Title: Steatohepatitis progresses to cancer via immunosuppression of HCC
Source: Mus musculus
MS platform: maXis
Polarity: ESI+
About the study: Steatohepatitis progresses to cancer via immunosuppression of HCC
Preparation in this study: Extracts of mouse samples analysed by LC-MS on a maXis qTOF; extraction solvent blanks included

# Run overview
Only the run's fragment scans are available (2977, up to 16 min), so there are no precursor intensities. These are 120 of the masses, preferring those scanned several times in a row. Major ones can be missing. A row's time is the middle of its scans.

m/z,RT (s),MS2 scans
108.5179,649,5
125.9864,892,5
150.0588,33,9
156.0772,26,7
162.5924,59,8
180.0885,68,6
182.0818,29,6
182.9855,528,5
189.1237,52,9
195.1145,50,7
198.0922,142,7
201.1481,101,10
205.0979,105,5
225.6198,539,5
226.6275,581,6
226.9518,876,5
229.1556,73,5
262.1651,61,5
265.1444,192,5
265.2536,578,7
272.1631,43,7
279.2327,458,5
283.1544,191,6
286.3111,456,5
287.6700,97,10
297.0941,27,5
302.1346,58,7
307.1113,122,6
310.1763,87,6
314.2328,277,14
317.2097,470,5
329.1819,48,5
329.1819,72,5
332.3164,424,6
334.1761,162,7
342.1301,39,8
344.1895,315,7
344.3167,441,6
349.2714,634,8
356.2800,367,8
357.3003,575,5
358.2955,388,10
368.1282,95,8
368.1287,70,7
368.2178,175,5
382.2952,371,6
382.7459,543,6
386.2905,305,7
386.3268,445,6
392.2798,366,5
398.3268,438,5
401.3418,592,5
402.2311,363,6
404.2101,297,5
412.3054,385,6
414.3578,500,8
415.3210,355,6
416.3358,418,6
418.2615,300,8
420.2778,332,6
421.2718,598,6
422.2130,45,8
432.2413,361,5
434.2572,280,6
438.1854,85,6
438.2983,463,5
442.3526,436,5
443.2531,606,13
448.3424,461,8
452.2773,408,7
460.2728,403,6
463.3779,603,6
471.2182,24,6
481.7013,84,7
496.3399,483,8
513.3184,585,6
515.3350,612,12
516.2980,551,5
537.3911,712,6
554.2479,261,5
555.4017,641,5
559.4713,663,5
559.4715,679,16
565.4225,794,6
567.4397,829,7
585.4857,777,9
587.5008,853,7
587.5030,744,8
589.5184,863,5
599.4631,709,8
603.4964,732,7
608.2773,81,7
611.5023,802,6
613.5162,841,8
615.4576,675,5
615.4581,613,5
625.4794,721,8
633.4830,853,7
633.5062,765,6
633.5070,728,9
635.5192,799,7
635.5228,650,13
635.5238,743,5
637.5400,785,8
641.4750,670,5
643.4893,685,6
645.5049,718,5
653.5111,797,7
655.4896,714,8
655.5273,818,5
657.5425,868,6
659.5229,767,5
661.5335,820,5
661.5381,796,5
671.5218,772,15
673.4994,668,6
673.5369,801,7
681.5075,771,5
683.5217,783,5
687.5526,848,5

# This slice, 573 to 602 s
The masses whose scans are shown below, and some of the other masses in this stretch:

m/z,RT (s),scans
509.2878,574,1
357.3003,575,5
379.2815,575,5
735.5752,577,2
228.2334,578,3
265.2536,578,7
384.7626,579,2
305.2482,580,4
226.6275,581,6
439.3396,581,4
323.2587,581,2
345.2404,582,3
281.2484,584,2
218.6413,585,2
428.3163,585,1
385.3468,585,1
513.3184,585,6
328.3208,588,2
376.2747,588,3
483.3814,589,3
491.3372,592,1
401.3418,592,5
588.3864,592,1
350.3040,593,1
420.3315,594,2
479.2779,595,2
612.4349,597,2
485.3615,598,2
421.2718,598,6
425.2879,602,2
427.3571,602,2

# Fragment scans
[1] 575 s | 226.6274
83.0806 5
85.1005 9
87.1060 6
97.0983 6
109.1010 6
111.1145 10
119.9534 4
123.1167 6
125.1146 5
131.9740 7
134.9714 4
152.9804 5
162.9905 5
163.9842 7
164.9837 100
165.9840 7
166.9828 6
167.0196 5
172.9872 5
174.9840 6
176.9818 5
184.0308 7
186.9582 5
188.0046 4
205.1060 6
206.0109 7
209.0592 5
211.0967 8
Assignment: No confident match or formula.

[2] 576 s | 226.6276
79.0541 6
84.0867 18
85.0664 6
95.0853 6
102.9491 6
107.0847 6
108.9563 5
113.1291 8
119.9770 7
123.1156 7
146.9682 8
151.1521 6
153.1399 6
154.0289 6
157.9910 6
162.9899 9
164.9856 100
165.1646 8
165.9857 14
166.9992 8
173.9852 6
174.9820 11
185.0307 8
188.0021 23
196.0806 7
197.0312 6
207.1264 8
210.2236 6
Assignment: Unassigned.

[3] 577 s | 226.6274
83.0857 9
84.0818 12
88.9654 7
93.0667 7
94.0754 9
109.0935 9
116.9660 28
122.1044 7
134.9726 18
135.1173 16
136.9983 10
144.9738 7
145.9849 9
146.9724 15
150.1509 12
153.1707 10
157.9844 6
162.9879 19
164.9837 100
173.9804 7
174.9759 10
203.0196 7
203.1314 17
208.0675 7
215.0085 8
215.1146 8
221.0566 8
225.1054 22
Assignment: Unknown.

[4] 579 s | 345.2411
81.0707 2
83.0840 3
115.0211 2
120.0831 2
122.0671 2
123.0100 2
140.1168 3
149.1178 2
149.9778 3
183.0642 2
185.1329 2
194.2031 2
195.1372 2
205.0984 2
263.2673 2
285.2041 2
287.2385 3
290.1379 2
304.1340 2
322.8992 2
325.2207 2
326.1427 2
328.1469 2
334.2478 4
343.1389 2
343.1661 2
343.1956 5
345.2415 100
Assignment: Tentative composition C20H34NaO3+. Another ion of the same compound would help confirm this.

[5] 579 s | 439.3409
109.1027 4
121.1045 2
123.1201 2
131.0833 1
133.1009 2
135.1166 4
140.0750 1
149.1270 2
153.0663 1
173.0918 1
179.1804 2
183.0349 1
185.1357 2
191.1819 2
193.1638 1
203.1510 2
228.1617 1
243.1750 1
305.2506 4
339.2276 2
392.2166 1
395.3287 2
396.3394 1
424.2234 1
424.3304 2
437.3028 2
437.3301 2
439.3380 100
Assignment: Fragments with one fitting formula: 173.0918 C7H13N2O3+, 135.1166 C10H15+, 133.1009 C10H13+.

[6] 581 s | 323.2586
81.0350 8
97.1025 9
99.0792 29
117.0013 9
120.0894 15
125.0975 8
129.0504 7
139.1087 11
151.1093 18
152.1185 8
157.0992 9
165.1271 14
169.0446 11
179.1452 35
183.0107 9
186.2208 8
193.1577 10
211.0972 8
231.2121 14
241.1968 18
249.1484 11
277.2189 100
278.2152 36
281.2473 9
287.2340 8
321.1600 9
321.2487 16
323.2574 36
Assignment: Ion C20H35O3+, likely [M+H]+ of C20H34O3; structure open.

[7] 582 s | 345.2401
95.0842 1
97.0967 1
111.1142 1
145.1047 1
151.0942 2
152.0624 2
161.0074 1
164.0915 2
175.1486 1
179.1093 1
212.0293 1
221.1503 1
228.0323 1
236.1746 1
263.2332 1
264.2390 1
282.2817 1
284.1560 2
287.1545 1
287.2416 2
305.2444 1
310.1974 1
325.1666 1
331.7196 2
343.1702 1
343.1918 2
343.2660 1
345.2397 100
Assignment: Elutes with scan 6, and the two masses fit one molecule, C20H34O3, as [M+H]+ there and [M+Na]+ here. The ion is then C20H34NaO3+.

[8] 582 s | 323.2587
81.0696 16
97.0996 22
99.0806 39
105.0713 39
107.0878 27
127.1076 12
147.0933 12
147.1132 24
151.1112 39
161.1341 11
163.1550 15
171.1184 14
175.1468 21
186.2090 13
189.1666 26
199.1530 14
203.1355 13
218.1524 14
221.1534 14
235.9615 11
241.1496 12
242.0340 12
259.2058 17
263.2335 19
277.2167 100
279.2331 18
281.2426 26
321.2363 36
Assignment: The ion is C20H35O3+.

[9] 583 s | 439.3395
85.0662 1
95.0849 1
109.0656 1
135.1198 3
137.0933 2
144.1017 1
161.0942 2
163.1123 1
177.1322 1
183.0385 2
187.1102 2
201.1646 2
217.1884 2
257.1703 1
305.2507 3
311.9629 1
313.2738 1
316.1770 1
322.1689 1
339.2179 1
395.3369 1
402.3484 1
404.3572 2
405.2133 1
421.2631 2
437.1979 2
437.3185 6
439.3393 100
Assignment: Fragments with one fitting formula: 163.1123 C11H15O+, 109.0656 C7H9O+, 95.0849 C7H11+.

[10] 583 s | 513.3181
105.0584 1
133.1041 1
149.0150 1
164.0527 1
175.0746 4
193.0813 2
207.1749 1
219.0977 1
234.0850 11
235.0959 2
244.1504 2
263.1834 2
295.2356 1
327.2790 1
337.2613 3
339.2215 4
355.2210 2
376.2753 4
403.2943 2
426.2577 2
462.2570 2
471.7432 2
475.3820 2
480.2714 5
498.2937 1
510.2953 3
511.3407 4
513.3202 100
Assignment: Tentative composition C29H46NaO6+. A better scan would help confirm this.

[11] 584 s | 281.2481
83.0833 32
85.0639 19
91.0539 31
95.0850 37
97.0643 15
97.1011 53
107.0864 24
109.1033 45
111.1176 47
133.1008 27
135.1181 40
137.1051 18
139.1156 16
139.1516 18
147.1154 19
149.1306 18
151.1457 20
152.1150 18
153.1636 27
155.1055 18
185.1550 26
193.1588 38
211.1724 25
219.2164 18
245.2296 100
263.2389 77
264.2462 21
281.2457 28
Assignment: The ion is C18H33O2+.

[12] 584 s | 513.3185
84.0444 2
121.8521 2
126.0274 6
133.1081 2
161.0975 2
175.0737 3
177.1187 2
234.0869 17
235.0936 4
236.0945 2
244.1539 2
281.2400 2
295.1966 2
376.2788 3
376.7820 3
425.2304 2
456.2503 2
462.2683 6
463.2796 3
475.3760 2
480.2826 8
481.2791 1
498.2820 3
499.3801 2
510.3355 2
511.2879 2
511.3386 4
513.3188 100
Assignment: Tentative composition C29H46NaO6+. A better scan would help confirm this.
Annotated peaks:
- 513.3188 precursor
- 456.2503 C25H37NaO6+•
- 425.2304 C24H34NaO5+ loss of C5H12O
- 376.2788 C27H36O+•
- 235.0936 C11H16NaO4+
- 234.0869 C11H15NaO4+•
- 175.0737 C9H12NaO2+

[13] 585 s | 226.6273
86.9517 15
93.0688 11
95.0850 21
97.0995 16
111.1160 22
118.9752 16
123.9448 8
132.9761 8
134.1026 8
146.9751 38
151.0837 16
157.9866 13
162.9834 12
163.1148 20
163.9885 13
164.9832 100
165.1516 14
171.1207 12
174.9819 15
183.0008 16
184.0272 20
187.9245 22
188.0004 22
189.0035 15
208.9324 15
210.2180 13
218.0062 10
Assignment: Unknown.

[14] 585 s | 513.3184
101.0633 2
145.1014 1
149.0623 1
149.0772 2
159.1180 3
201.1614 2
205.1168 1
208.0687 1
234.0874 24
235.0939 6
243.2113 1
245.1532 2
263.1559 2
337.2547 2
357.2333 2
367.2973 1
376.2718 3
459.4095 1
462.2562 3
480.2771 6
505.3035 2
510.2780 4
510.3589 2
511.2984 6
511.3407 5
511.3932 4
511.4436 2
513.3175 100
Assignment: Tentative composition C29H46NaO6+. A better scan would help confirm this.
Annotated peaks:
- 513.3175 precursor
- 376.2718 C25H37NaO+•
- 367.2973 C24H40NaO+
- 337.2547 C24H33O+
- 243.2113 C18H27+
- 235.0939 C11H16NaO4+
- 159.1180 C12H15+
- 145.1014 C11H13+

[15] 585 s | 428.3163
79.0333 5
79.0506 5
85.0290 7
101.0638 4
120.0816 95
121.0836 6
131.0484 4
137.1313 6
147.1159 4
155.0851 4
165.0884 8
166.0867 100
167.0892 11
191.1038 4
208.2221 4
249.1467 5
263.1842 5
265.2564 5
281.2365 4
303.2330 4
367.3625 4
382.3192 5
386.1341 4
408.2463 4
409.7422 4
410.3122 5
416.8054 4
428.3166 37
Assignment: A weak lead: FA 18:2 amide of phenylalanine, C27H41NO3, [M+H]+. A better scan would help confirm this.
Annotated peaks:
- 428.3166 precursor
- 166.0867 C9H12NO2+
- 155.0851 C12H11+
- 147.1159 C11H15+
- 120.0816 C8H10N+
- 85.0290 C4H5O2+

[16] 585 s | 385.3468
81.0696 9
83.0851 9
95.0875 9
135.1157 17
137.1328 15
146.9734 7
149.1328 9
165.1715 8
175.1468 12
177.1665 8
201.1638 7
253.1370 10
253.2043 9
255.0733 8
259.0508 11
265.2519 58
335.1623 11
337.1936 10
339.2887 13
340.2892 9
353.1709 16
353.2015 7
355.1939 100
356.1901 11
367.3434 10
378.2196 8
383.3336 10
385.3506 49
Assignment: Tentative composition C27H45O+. Some main peaks are unassigned, so the spectrum may be mixed.

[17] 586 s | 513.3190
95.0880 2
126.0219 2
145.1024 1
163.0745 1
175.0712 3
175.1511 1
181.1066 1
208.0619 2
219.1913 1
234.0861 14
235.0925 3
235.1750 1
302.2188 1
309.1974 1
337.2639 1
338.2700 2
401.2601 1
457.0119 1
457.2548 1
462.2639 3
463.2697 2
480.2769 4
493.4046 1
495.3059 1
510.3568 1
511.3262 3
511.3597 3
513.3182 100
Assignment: Tentative composition C29H46NaO6+. A better scan would help confirm this.

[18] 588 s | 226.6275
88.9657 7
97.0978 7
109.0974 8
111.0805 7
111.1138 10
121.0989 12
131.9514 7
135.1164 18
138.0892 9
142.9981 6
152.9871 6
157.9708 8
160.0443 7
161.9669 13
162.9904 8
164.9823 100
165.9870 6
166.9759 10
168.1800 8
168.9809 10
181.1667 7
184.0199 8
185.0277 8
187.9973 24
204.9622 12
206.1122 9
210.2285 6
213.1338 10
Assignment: No annotation.

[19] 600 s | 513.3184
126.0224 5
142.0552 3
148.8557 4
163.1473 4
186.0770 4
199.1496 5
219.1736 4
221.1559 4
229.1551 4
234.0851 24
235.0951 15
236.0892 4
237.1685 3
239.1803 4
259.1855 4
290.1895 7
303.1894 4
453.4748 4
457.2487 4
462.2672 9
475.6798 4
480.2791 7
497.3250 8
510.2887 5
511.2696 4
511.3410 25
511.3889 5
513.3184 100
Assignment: Tentative composition C29H46NaO6+. A better scan would help confirm this.

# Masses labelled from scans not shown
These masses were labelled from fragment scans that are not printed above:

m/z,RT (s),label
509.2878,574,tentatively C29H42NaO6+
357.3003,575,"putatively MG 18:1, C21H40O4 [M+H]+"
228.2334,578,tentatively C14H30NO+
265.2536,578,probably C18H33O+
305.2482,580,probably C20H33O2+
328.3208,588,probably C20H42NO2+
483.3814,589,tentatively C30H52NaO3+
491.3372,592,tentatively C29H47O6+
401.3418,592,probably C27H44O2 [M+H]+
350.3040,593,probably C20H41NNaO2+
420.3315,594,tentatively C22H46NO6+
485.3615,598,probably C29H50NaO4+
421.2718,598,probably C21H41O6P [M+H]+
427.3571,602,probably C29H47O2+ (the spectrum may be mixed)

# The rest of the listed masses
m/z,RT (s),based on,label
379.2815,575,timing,probably [M+Na]+ of the molecule that gives 357.3003 (putatively MG 18:1)
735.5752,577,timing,probably [2M+Na]+ of the molecule that gives 357.3003 (putatively MG 18:1)
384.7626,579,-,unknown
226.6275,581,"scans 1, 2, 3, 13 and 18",unknown
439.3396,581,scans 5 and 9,unknown
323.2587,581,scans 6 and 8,probably C20H34O3 [M+H]+
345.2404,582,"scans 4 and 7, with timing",probably [M+Na]+ of the molecule that gives 323.2587 (C20H34O3)
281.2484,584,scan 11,probably C18H33O2+
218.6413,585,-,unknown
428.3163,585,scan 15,"tentatively FA 18:2 amide of phenylalanine, C27H41NO3 [M+H]+"
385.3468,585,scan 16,tentatively C27H45O+ (the spectrum may be mixed)
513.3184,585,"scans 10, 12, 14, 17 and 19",tentatively C29H46NaO6+
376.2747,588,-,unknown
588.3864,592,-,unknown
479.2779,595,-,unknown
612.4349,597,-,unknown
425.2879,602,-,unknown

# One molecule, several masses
- At 575 s, 3 masses probably come from one molecule, putatively MG 18:1 (C21H40O4): 357.3003 [M+H]+, 379.2815 [M+Na]+ and 735.5752 [2M+Na]+.
- At 581 s, 2 masses probably come from one molecule, C20H34O3: 323.2587 [M+H]+ and 345.2404 [M+Na]+.